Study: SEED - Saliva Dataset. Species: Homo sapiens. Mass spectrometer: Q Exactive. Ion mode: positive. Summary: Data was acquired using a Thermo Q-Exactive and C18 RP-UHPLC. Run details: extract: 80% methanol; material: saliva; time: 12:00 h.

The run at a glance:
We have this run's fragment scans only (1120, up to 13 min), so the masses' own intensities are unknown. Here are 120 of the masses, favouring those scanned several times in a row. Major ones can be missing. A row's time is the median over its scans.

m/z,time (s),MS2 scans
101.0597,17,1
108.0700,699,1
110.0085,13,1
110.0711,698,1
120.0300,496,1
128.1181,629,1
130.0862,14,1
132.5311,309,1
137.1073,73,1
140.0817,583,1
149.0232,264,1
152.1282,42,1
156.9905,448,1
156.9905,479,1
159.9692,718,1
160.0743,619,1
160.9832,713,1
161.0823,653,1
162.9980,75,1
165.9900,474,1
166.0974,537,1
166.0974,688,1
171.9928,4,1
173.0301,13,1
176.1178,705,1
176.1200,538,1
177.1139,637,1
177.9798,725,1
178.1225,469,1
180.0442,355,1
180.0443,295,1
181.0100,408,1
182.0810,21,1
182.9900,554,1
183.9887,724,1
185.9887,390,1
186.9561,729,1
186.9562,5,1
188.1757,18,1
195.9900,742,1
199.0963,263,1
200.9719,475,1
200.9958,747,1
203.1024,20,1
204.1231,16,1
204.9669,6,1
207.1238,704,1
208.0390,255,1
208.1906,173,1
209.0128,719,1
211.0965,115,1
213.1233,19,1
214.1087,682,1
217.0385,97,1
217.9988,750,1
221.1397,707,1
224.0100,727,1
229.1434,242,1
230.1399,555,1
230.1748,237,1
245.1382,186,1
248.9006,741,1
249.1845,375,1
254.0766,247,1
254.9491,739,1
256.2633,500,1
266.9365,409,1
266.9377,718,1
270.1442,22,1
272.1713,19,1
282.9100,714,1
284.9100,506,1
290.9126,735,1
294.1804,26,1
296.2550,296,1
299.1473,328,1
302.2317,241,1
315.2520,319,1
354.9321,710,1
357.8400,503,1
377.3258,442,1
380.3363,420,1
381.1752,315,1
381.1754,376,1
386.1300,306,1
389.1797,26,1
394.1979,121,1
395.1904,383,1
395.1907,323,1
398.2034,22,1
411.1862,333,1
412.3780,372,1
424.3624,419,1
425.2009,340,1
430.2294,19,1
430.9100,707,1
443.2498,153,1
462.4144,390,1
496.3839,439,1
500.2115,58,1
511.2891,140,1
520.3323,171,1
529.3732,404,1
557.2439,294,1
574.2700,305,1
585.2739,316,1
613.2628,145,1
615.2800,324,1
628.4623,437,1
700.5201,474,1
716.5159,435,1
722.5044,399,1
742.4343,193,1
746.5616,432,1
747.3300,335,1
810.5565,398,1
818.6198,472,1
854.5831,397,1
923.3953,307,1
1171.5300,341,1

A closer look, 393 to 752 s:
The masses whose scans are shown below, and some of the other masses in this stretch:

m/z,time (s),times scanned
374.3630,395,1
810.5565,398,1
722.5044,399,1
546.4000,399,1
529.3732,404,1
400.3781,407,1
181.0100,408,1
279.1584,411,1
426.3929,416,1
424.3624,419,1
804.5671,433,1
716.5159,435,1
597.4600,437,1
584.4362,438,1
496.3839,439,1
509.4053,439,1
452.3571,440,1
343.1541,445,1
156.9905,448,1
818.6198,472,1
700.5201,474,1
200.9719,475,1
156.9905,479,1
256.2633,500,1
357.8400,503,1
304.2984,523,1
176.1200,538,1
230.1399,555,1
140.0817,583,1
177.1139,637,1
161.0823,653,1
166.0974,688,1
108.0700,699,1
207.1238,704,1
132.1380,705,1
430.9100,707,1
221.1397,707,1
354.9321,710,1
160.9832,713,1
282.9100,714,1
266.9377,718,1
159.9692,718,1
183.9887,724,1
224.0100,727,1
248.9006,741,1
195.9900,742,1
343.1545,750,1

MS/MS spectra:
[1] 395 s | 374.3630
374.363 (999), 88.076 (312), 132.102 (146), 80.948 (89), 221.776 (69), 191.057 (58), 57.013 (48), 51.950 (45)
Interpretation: Low-mass fragments fit 132.102 C6H14NO2+, 88.076 C4H10NO+. Ranked ion formulas (unconfirmed): C22H48NO3+, score 0.35.

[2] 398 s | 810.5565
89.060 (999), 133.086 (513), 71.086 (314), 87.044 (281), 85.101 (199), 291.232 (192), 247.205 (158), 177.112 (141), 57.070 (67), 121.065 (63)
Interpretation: Ion C41H80NO14+, likely [M+NH4]+ of C41H76O14; structure open. Likely class: Phenol ethers.
Fragment ions: 57.070: C4H9+; 71.086: C5H11+; 85.101: C6H13+; 87.044: C4H7O2+; 89.060: C4H9O2+; 121.065: C8H9O+; 133.086: C6H13O3+; 177.112: C8H17O4+; 247.205: C17H27O+; 291.232: C19H31O2+
Structure candidates for C41H76O14 [M+NH4]+, most likely first: CCCCCCCCCc1ccc(OCCOCCOCCOCCOCCOCCOCCOCCOCCOCCOCCOCCOCCO)cc1: 0.46; CCCCCCC(C)(C)c1ccc(OCCOCCOCCOCCOCCOCCOCCOCCOCCOCCOCCOCCOCCO)cc1: 0.07; CCC(C)CCC(CC)c1ccc(OCCOCCOCCOCCOCCOCCOCCOCCOCCOCCOCCOCCOCCO)cc1: 0.05; CCCCCC(C)(CC)c1ccc(OCCOCCOCCOCCOCCOCCOCCOCCOCCOCCOCCOCCOCCO)cc1: 0.04; none of these: 0.38

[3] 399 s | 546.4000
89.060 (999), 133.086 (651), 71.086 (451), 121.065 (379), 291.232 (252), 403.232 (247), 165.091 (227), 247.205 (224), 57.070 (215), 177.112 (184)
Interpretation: Ion C29H56NO8+, likely [M+NH4]+ of C29H52O8; structure open. Likely class: Phenol ethers.
Fragment ions: 57.070: C4H9+; 71.086: C5H11+; 121.065: C8H9O+; 165.091: C10H13O2+; 247.205: C17H27O+; 291.232: C19H31O2+; 403.232: C20H35O8+
Structure candidates for C29H52O8 [M+NH4]+, most likely first: CCCCCCCCCc1ccc(OCCOCCOCCOCCOCCOCCOCCO)cc1: 0.49; CCCCCCC(C)(C)c1ccc(OCCOCCOCCOCCOCCOCCOCCO)cc1: 0.06; CCC(C)CCC(CC)c1ccc(OCCOCCOCCOCCOCCOCCOCCO)cc1: 0.05; CC(C)CCCCCCc1ccc(OCCOCCOCCOCCOCCOCCOCCO)cc1: 0.03; none of these: 0.37

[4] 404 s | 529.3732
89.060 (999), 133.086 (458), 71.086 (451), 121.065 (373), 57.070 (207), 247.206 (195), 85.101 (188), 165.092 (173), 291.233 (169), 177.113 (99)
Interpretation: Comes out with scan 3, and the two masses fit one molecule, C29H52O8, as [M+NH4]+ there and [M+H]+ here. The ion is then C29H53O8+.
Fragment ions: 57.070: C4H9+; 71.086: C5H11+; 85.101: C6H13+; 121.065: C8H9O+; 165.092: C10H13O2+; 247.206: C17H27O+; 291.233: C19H31O2+
Structure candidates for C29H52O8 [M+H]+, most likely first: CCCCCCCCCc1ccc(OCCOCCOCCOCCOCCOCCOCCO)cc1: 0.43; CCCCCCC(C)(C)c1ccc(OCCOCCOCCOCCOCCOCCOCCO)cc1: 0.05; CCCCCCCCCc1ccccc1OCCOCCOCCOCCOCCOCCOCCO: 0.03; none of these: 0.49

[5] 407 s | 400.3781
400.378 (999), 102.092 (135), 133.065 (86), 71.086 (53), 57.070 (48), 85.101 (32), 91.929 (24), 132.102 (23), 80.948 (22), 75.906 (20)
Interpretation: The ion is C24H50NO3+.
Fragment ions: 57.070: C4H9+; 71.086: C5H11+; 85.101: C6H13+; 400.378: C24H50NO3+ precursor

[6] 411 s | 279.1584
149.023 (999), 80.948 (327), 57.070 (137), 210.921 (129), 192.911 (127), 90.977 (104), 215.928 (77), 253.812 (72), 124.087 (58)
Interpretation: Low-mass fragments fit 124.087 C6H10N3+, 57.070 C4H9+.

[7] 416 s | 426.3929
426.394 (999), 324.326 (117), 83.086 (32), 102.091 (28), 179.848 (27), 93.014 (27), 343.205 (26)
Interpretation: Best ion formula, uncertain: C26H52NO3+.
Fragment ions: 83.086: C6H11+; 102.091: C5H12NO+; 324.326: C21H42NO+; 426.394: C26H52NO3+ precursor
Structure candidates for C26H51NO3 [M+H]+, most likely first: C=C(CCCCCCCCCCCCCCCCCC)C(=O)NC(CC)(CO)CO: 0.20; N-[1-hydroxy-2-(hydroxymethyl)butan-2-yl]henicos-2-enamide, CCCCCCCCCCCCCCCCCCC=CC(=O)NC(CC)(CO)CO: 0.04; none of these: 0.76

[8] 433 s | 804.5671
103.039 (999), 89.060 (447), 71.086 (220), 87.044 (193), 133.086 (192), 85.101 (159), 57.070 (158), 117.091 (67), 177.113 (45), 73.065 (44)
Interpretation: Ion C39H82NO15+, likely [M+NH4]+ of C39H78O15; structure open.
Fragment ions: 57.070: C4H9+; 71.086: C5H11+; 73.065: C4H9O+; 85.101: C6H13+; 87.044: C4H7O2+; 89.060: C4H9O2+; 103.039: C4H7O3+; 117.091: C6H13O2+; 133.086: C6H13O3+
Structure candidates for C39H78O15 [M+NH4]+, most likely first: CCCCCCCCCCCCCOCCOCCOCCOCCOCCOCCOCCOCCOCCOCCOCCOCCOCC(=O)O: 0.44; CCCCCCCCCCCCCOC(=O)COCCOCCOCCOCCOCCOCCOCCOCCOCCOCCOCCOCCO (in silico): 0.03; CCCCCCCCCCCCOCCOCCOCCOCCOCCOCCOCCOCCOCCOCCOCCOCCOCC(=O)OC: 0.03; none of these: 0.50

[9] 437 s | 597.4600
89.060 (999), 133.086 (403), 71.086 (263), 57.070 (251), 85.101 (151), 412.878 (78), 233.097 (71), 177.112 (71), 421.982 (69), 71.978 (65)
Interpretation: Ion C31H65O10+, likely [M+H]+ of C31H64O10; structure open. Likely class: Organooxygen compounds.
Fragment ions: 57.070: C4H9+; 71.086: C5H11+; 85.101: C6H13+; 89.060: C4H9O2+; 133.086: C6H13O3+; 177.112: C8H17O4+
Structure candidates for C31H64O10 [M+H]+, most likely first: CCCCCCCCCCCCCOCCOCCOCCOCCOCCOCCOCCOCCOCCO: 0.29; CC(C)CCCCCCCCCCOCCOCCOCCOCCOCCOCCOCCOCCOCCO: 0.06; CCCCCCCCCCC(C)COCCOCCOCCOCCOCCOCCOCCOCCOCCO: 0.03; none of these: 0.62

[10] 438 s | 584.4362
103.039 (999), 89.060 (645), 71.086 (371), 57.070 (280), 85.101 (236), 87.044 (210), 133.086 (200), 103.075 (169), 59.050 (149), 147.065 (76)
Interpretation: Ion C29H62NO10+, likely [M+NH4]+ of C29H58O10; structure open. Likely class: Carboxylic acids and derivatives.
Fragment ions: 57.070: C4H9+; 59.050: C3H7O+; 71.086: C5H11+; 85.101: C6H13+; 87.044: C4H7O2+; 89.060: C4H9O2+; 103.039: C4H7O3+; 103.075: C5H11O2+; 133.086: C6H13O3+; 147.065: C6H11O4+
Structure candidates for C29H58O10 [M+NH4]+, most likely first: CCCCCCCCCCCCCOCCOCCOCCOCCOCCOCCOCCOCC(=O)O: 0.50; none of these: 0.50

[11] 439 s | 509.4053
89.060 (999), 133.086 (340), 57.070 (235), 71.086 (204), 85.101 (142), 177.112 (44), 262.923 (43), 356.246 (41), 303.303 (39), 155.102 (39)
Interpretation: Ion C27H57O8+, likely [M+H]+ of C27H56O8; structure open. Likely class: Organooxygen compounds.
Fragment ions: 57.070: C4H9+; 71.086: C5H11+; 85.101: C6H13+

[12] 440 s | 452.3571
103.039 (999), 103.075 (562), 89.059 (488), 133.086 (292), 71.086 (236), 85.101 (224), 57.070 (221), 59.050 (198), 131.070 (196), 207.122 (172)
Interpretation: Ion C23H50NO7+, likely [M+NH4]+ of C23H46O7; structure open. Likely class: Carboxylic acids and derivatives.
Fragment ions: 57.070: C4H9+; 59.050: C3H7O+; 71.086: C5H11+; 85.101: C6H13+; 89.059: C4H9O2+; 103.039: C4H7O3+; 103.075: C5H11O2+; 131.070: C6H11O3+; 133.086: C6H13O3+; 207.122: C9H19O5+

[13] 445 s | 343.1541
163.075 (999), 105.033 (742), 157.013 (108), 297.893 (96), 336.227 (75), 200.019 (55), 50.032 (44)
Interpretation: [M+H]+ of C20H22O5; best candidate, uncertain: Di(propylene glycol) dibenzoate, CC(COCC(C)OC(=O)c1ccccc1)OC(=O)c1ccccc1.
Fragment ions: 105.033: C7H5O+; 157.013: C6H5O5+; 163.075: C10H11O2+
Structure candidates for C20H22O5 [M+H]+, most likely first: Di(propylene glycol) dibenzoate, CC(COCC(C)OC(=O)c1ccccc1)OC(=O)c1ccccc1: 0.57; 3-(3-benzoyloxypropoxy)propyl benzoate, O=C(OCCCOCCCOC(=O)c1ccccc1)c1ccccc1: 0.16; 2-(2-benzoyloxypropoxy)propyl benzoate, CC(COC(=O)c1ccccc1)OCC(C)OC(=O)c1ccccc1: 0.10; 3-(2-benzoyloxypropoxy)propyl benzoate, CC(COCCCOC(=O)c1ccccc1)OC(=O)c1ccccc1: 0.09; none of these: 0.08

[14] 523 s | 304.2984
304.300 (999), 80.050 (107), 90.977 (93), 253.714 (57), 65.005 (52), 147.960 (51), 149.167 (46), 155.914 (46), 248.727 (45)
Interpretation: The ion is C21H38N+. This scan alone may not settle the call.

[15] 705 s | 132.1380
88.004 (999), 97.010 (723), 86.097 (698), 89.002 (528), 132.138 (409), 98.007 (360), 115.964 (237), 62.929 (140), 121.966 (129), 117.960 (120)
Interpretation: Ion C7H18NO+, likely [M+H]+ of C7H17NO; structure open. Much of the strong signal is not assigned to this ion.

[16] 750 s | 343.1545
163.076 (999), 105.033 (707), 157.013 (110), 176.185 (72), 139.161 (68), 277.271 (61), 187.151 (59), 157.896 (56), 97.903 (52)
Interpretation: Ion C20H23O5+, likely [M+H]+ of C20H22O5; structure open. Likely class: Benzene and substituted derivatives.
Fragment ions: 105.033: C7H5O+; 157.013: C6H5O5+; 163.076: C10H11O2+

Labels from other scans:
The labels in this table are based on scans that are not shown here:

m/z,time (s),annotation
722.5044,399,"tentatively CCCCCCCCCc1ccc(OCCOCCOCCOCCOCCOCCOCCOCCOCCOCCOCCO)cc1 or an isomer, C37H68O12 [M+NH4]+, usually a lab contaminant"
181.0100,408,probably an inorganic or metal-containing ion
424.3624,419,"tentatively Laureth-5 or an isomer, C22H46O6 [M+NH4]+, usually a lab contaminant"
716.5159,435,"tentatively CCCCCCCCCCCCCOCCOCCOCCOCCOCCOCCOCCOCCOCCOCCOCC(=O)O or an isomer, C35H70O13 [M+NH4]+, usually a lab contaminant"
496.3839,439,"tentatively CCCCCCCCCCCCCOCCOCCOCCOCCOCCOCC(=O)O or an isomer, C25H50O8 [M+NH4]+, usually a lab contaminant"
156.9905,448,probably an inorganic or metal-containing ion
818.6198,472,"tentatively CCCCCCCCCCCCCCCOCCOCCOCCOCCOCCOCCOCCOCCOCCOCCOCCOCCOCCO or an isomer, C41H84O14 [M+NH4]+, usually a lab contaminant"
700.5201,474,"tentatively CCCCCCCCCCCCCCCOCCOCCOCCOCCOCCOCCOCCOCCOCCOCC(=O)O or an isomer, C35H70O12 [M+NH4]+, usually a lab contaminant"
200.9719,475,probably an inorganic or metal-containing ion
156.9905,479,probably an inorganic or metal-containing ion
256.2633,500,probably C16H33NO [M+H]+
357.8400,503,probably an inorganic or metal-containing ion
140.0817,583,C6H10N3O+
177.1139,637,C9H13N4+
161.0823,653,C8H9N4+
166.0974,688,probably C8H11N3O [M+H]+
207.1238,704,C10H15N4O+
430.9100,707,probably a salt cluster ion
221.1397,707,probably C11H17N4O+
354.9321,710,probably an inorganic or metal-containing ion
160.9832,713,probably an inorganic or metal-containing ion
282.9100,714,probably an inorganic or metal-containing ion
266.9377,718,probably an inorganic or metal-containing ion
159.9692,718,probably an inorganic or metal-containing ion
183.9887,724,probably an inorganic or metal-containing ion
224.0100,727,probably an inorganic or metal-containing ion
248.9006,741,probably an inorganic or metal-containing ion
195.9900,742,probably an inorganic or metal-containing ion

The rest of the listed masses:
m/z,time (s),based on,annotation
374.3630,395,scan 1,unknown
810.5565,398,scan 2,probably C41H76O14 [M+NH4]+
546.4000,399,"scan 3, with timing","probably [M+NH4]+ of the molecule that gives 529.3732 (C29H52O8), in a PEG-type series, so probably a contaminant"
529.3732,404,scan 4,"probably C29H52O8 [M+H]+, in a PEG-type series, so probably a contaminant"
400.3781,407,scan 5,C24H50NO3+
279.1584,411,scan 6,unknown
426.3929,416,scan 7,tentatively C26H52NO3+
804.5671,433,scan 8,"probably C39H78O15 [M+NH4]+, in a PEG-type series, so probably a contaminant"
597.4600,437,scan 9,probably C31H64O10 [M+H]+
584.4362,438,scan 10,"probably C29H58O10 [M+NH4]+, in a PEG-type series, so probably a contaminant"
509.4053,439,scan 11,"probably C27H56O8 [M+H]+, in a PEG-type series, so probably a contaminant"
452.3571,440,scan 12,"probably C23H46O7 [M+NH4]+, in a PEG-type series, so probably a contaminant"
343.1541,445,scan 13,"tentatively Di(propylene glycol) dibenzoate, C20H22O5 [M+H]+, usually a lab contaminant"
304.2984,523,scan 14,probably C21H38N+
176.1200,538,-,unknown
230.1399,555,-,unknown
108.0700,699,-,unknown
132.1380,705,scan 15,probably C7H17NO [M+H]+ (the spectrum may be mixed)
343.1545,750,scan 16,probably C20H22O5 [M+H]+

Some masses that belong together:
- At 404 s, 2 masses probably come from one molecule, C29H52O8, in a PEG-type series, so probably a contaminant: 529.3732 [M+H]+ and 546.4000 [M+NH4]+.